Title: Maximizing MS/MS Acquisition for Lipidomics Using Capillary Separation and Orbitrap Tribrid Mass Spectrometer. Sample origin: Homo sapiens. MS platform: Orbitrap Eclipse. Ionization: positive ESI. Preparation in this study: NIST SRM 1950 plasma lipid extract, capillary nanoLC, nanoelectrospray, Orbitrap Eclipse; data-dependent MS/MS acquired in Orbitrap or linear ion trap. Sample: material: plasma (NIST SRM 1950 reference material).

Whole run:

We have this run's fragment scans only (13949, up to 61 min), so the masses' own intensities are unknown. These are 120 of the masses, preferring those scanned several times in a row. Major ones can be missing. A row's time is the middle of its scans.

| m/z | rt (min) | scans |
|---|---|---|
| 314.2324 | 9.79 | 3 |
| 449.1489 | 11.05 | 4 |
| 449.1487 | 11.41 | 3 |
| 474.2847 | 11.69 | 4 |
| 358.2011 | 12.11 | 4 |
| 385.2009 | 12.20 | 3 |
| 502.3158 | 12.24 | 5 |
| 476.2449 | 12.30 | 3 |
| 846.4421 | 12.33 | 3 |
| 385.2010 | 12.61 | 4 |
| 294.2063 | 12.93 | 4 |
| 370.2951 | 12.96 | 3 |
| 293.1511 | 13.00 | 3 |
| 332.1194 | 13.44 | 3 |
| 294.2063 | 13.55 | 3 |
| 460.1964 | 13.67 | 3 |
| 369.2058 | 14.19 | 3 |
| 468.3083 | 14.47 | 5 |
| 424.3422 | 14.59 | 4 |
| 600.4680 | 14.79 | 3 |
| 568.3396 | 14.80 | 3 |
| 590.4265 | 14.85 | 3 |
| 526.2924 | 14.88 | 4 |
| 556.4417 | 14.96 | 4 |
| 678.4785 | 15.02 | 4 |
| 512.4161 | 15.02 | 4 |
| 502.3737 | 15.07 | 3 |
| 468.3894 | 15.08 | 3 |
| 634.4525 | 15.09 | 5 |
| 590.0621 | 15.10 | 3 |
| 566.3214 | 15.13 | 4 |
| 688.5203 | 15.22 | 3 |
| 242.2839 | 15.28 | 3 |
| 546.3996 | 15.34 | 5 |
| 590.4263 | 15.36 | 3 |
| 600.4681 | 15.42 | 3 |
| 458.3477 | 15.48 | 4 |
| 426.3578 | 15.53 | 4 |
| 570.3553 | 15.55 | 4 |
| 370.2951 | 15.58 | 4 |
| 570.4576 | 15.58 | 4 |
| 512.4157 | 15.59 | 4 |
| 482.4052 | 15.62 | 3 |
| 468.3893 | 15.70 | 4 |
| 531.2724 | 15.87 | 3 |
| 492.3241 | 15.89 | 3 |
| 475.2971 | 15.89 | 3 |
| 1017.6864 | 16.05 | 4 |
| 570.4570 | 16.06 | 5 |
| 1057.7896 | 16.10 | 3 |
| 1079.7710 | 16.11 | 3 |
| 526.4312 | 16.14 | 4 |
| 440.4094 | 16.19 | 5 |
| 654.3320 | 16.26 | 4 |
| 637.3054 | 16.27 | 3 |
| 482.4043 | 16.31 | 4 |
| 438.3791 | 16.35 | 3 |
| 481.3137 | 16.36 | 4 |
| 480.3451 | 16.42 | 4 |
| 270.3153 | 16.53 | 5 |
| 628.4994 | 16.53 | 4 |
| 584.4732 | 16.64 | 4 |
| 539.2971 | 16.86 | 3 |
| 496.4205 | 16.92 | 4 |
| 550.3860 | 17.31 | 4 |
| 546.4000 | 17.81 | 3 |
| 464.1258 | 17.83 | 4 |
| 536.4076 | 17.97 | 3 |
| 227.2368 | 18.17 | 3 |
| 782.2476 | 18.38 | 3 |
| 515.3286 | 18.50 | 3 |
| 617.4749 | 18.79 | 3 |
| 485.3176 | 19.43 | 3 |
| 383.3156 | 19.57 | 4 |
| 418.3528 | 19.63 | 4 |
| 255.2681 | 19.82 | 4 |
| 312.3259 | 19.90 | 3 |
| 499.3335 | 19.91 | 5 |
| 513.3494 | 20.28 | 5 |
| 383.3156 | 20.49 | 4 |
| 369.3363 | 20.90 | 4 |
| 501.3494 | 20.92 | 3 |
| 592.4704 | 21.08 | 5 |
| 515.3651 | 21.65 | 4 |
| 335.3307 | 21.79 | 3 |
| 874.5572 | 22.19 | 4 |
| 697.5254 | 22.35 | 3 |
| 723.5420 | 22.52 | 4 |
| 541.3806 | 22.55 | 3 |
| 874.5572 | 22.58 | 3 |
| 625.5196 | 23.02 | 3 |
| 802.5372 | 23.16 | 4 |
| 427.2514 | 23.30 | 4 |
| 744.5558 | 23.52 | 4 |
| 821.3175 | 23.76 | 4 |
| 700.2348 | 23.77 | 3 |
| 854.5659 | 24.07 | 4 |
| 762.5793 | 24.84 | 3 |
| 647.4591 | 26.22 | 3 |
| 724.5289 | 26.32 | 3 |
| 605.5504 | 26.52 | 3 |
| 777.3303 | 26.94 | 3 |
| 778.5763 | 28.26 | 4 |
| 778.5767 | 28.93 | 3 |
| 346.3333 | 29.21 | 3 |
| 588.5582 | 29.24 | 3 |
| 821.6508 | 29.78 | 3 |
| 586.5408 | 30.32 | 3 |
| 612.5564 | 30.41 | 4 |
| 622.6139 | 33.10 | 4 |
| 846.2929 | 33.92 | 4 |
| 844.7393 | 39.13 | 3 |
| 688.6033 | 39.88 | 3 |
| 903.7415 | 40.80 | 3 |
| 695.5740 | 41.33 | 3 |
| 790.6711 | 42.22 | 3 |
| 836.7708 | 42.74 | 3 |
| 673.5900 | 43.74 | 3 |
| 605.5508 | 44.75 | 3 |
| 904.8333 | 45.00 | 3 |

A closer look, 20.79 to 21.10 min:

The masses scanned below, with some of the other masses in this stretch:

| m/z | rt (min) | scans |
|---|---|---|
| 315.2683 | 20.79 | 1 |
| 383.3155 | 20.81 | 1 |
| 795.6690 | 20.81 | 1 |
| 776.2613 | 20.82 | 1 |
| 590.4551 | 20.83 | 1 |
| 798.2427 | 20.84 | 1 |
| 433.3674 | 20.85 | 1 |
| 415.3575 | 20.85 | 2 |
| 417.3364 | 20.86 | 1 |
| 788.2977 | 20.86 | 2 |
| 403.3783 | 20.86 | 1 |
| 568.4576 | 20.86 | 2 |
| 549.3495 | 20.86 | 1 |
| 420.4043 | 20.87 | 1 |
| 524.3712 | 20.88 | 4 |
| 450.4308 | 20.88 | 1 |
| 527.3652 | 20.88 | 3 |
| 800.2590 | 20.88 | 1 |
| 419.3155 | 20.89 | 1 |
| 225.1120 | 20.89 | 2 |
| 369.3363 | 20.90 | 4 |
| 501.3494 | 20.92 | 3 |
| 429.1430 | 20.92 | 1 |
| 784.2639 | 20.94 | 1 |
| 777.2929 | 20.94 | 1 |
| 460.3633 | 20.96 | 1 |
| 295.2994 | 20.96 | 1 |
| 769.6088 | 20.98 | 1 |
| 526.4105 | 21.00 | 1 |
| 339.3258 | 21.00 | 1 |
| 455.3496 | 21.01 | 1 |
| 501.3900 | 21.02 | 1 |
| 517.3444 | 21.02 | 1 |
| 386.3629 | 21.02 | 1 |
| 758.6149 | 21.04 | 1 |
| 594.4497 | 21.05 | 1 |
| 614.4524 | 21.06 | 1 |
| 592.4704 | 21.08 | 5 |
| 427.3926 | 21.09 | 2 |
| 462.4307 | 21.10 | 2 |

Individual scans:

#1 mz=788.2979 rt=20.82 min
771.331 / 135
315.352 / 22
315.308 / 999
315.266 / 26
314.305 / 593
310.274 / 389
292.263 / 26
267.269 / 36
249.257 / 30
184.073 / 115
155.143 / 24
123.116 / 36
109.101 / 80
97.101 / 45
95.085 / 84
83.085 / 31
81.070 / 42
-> By mass alone: 109.101 C8H13+, 95.085 C7H11+.

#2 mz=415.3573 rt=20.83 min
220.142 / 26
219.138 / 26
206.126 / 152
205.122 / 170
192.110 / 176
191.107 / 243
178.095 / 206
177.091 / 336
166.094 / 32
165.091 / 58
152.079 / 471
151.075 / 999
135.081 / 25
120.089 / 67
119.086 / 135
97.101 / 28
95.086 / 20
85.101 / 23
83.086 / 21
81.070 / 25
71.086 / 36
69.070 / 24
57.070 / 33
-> Fragment formulas: 191.107 C12H15O2+, 177.091 C11H13O2+, 151.075 C9H11O2+. Ion formula probably C28H47O2+.
Candidates for C28H46O2 [M+H]+, with the chance of each:
  CC(C)=CCCC(C)CCCC(C)CCCC1(C)CCc2cc(O)c(C)c(C)c2O1 (28%)
  CC(C)=CCCC(C)CCCC(C)CCCC1(C)CCc2c(C)c(O)cc(C)c2O1 (13%)
  none of these (59%)

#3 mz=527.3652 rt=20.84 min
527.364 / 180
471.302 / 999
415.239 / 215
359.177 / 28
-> Neutral losses: C4H8 to 471.302. Likely formula C33H51O3P ([M+H]+, ion C33H52O3P+).
Candidates for C33H51O3P [M+H]+, with the chance of each:
  CC(C)(C)OP1Oc2c(cc(C(C)(C)C)cc2C(C)(C)C)Cc2cc(C(C)(C)C)cc(C(C)(C)C)c2O1 (12%)
  CCCCOP1Oc2c(cc(C(C)(C)C)cc2C(C)(C)C)Cc2cc(C(C)(C)C)cc(C(C)(C)C)c2O1 (in silico) (10%)
  CC(C)COP1Oc2c(cc(C(C)(C)C)cc2C(C)(C)C)Cc2cc(C(C)(C)C)cc(C(C)(C)C)c2O1 (7%)
  CCC(C)OP1Oc2c(cc(C(C)(C)C)cc2C(C)(C)C)Cc2cc(C(C)(C)C)cc(C(C)(C)C)c2O1 (4%)
  none of these (67%)

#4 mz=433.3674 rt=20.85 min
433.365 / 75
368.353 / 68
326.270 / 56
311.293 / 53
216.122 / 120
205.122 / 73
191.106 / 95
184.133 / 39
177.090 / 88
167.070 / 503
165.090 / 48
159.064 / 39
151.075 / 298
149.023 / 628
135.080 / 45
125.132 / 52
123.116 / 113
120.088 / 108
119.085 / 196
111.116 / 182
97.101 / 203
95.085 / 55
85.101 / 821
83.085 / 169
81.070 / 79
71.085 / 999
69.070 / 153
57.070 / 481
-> Fragments: 85.101 C6H13+, 71.085 C5H11+. The ion is C28H49O3+.
Candidates for C28H48O3 [M+H]+, with the chance of each:
  beta-Tocopheryl quinone, CC1=CC(=O)C(C)=C(CCC(C)(O)CCCC(C)CCCC(C)CCCC(C)C)C1=O (11%)
  CC1=C(C)C2(O)OC(C)(CCCC(C)CCCC(C)CCCC(C)C)CCC2=CC1=O (11%)
  gamma-tocopherylquinone, CC1=C(C)C(=O)C(CCC(C)(O)CCCC(C)CCCC(C)CCCC(C)C)=CC1=O (6%)
  none of these (72%)

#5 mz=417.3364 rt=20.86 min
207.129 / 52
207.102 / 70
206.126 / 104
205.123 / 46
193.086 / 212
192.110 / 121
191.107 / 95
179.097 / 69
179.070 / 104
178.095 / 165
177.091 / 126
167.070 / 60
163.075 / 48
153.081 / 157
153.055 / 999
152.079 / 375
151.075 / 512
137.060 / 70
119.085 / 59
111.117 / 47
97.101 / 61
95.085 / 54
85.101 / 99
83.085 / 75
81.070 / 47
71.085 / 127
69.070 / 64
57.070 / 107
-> Assigned ions: 193.086 C11H13O3+, 153.055 C8H9O3+, 151.075 C9H11O2+. Ion formula probably C27H45O3+.

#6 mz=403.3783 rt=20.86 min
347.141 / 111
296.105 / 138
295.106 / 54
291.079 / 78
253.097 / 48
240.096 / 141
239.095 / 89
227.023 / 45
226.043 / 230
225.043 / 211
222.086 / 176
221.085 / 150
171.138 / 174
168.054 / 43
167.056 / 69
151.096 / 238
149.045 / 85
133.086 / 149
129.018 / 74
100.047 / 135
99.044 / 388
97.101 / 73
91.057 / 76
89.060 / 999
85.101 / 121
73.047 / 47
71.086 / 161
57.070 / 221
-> Assigned ions: 171.138 C10H19O2+, 151.096 C6H15O4+, 99.044 C5H7O2+, 57.070 C4H9+. Likely formula C24H50O4 ([M+H]+, ion C24H51O4+). Likely class: Organooxygen compounds.
Candidates for C24H50O4 [M+H]+, with the chance of each:
  2-[2-(2-octadecoxyethoxy)ethoxy]ethanol, CCCCCCCCCCCCCCCCCCOCCOCCOCCO (39%)
  2-(2-methoxy-3-octadecoxypropoxy)ethanol, CCCCCCCCCCCCCCCCCCOCC(COCCO)OC (4%)
  1-[2-[2-(2-nonoxyethoxy)ethoxy]ethoxy]nonane, CCCCCCCCCOCCOCCOCCOCCCCCCCCC (4%)
  CCCCCCCCCCCCOCCOCCOCCOC(C)CC(C)C (3%)
  1-[2-[2-(2-octoxyethoxy)ethoxy]ethoxy]decane, CCCCCCCCCCOCCOCCOCCOCCCCCCCC (3%)
  none of these (47%)

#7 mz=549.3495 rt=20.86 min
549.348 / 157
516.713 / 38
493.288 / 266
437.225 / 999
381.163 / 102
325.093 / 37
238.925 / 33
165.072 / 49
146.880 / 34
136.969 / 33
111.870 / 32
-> Unassigned.

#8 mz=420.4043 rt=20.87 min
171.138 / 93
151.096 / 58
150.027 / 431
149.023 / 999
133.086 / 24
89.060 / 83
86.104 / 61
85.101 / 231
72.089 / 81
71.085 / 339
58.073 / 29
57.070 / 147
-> Elutes with scan 6, and the two masses fit one molecule, C24H50O4, as [M+H]+ there and [M+NH4]+ here. So this ion is probably C24H54NO4+.

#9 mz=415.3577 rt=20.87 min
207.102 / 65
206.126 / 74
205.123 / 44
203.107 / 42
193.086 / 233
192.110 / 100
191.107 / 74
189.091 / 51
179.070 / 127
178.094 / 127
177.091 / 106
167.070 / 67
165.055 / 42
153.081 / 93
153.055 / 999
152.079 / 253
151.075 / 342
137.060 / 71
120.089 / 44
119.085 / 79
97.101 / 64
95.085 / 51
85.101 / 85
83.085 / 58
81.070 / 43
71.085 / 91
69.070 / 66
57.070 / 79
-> Ion formula probably C28H47O2+. A better scan would help confirm this. Some main peaks are unassigned, so the spectrum may be mixed.

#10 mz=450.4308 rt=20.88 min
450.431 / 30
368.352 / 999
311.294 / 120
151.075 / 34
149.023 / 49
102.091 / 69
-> The ion is C29H56NO2+.

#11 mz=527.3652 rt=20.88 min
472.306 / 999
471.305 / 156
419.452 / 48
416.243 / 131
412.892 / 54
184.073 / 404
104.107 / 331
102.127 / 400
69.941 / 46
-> By mass alone: 104.107 C5H14NO+, 102.127 C6H16N+. Commonly read as 104.107 (choline), though other structures fit.

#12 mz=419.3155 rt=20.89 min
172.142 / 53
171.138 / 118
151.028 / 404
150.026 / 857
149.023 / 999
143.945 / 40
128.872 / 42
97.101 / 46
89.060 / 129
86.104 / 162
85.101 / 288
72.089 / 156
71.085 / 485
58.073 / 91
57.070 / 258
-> Fragment formulas: 149.023 C8H5O3+, 85.101 C6H13+, 71.085 C5H11+. Likely formula C26H42O4 ([M+H]+, ion C26H43O4+).

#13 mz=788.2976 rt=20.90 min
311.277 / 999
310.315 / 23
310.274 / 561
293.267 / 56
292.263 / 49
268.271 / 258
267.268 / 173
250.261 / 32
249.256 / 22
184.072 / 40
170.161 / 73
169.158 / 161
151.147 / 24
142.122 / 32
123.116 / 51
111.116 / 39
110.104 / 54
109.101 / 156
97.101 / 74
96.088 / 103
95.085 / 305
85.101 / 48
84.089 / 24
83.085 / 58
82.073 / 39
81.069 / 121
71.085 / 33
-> By mass alone: 169.158 C11H21O+, 109.101 C8H13+, 97.101 C7H13+, 95.085 C7H11+, 81.069 C6H9+.

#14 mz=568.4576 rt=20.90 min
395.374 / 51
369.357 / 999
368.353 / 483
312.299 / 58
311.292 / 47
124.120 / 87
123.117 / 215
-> Ion formula probably C33H62NO6+. A better scan would help confirm this.

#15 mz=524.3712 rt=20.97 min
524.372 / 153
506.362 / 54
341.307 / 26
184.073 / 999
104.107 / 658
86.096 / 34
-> lysophosphatidylcholine; LPC 18:0; C26H54NO7P; [M+H]+.

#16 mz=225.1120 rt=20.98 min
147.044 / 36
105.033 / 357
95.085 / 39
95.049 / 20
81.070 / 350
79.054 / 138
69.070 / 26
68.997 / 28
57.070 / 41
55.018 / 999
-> Fragment formulas: 105.033 C7H5O+, 81.070 C6H9+, 55.018 C3H3O+. The ion is C12H17O4+.

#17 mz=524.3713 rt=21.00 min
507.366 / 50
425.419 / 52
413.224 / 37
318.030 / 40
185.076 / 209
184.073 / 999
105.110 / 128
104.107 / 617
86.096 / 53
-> Peaks explained: 184.073 C5H15NO4P+, 104.107 C5H14NO+. Fragments are those of a lysophosphatidylcholine. Mass fits LPC 18:0, C26H54NO7P, as [M+H]+.

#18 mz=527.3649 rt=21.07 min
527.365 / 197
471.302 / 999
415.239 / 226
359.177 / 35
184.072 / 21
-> Neutral losses: C4H8 to 471.302. Fragments: 471.302 C29H44O3P+, 415.239 C25H36O3P+. Likely formula C33H51O3P ([M+H]+, ion C33H52O3P+).
Candidates for C33H51O3P [M+H]+, with the chance of each:
  CC(C)(C)OP1Oc2c(cc(C(C)(C)C)cc2C(C)(C)C)Cc2cc(C(C)(C)C)cc(C(C)(C)C)c2O1 (12%)
  CCCCOP1Oc2c(cc(C(C)(C)C)cc2C(C)(C)C)Cc2cc(C(C)(C)C)cc(C(C)(C)C)c2O1 (in silico) (10%)
  CC(C)COP1Oc2c(cc(C(C)(C)C)cc2C(C)(C)C)Cc2cc(C(C)(C)C)cc(C(C)(C)C)c2O1 (7%)
  CCC(C)OP1Oc2c(cc(C(C)(C)C)cc2C(C)(C)C)Cc2cc(C(C)(C)C)cc(C(C)(C)C)c2O1 (4%)
  none of these (67%)

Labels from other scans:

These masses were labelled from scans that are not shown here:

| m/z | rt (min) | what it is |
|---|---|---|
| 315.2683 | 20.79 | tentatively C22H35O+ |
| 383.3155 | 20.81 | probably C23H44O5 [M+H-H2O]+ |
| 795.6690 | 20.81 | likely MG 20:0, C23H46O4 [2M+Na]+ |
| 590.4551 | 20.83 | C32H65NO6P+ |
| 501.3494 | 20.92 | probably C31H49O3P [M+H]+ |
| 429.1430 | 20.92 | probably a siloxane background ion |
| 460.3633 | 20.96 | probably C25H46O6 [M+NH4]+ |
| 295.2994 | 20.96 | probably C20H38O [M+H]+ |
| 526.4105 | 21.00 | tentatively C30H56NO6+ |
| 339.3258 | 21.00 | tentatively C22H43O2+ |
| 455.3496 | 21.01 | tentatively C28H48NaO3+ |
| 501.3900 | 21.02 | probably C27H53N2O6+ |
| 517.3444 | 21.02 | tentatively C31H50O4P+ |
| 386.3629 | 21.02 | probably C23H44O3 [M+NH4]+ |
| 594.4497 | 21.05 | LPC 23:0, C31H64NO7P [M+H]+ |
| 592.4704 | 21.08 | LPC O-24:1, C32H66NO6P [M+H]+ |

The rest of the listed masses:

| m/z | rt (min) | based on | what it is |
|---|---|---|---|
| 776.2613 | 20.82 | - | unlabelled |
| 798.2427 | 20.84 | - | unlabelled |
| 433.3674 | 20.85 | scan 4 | C28H49O3+ |
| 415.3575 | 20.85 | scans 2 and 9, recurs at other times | tentatively C28H47O2+ (perhaps background, or a peak's tail) |
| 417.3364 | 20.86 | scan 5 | tentatively C27H45O3+ |
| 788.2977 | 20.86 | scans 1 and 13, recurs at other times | unlabelled (perhaps background, or a peak's tail) |
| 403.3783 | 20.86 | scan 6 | probably C24H50O4 [M+H]+ |
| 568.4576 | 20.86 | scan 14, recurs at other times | tentatively C33H62NO6+ (perhaps background, or a peak's tail) |
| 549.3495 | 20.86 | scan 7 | unlabelled |
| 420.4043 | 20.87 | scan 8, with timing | probably [M+NH4]+ of the molecule that gives 403.3783 (C24H50O4) |
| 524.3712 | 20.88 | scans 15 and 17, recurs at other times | LPC 18:0, C26H54NO7P [M+H]+ (perhaps background, or a peak's tail) |
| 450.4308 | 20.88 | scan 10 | C29H56NO2+ |
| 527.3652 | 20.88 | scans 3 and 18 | probably C33H51O3P [M+H]+ |
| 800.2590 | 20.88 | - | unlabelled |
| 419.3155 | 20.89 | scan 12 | probably C26H42O4 [M+H]+ |
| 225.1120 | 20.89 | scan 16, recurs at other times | C12H17O4+ (perhaps background, or a peak's tail) |
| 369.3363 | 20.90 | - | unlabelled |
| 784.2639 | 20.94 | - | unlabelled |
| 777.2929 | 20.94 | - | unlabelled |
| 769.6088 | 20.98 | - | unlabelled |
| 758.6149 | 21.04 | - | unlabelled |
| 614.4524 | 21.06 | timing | probably [M+Na]+ of the molecule that gives 592.4704 (LPC O-24:1) |
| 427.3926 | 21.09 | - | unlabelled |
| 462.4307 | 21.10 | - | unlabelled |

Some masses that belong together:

- At 20.86 min, 2 masses probably come from one molecule, C24H50O4: 403.3783 [M+H]+ and 420.4043 [M+NH4]+.
- At 21.08 min, 2 masses probably come from one molecule, LPC O-24:1 (C32H66NO6P): 592.4704 [M+H]+ and 614.4524 [M+Na]+.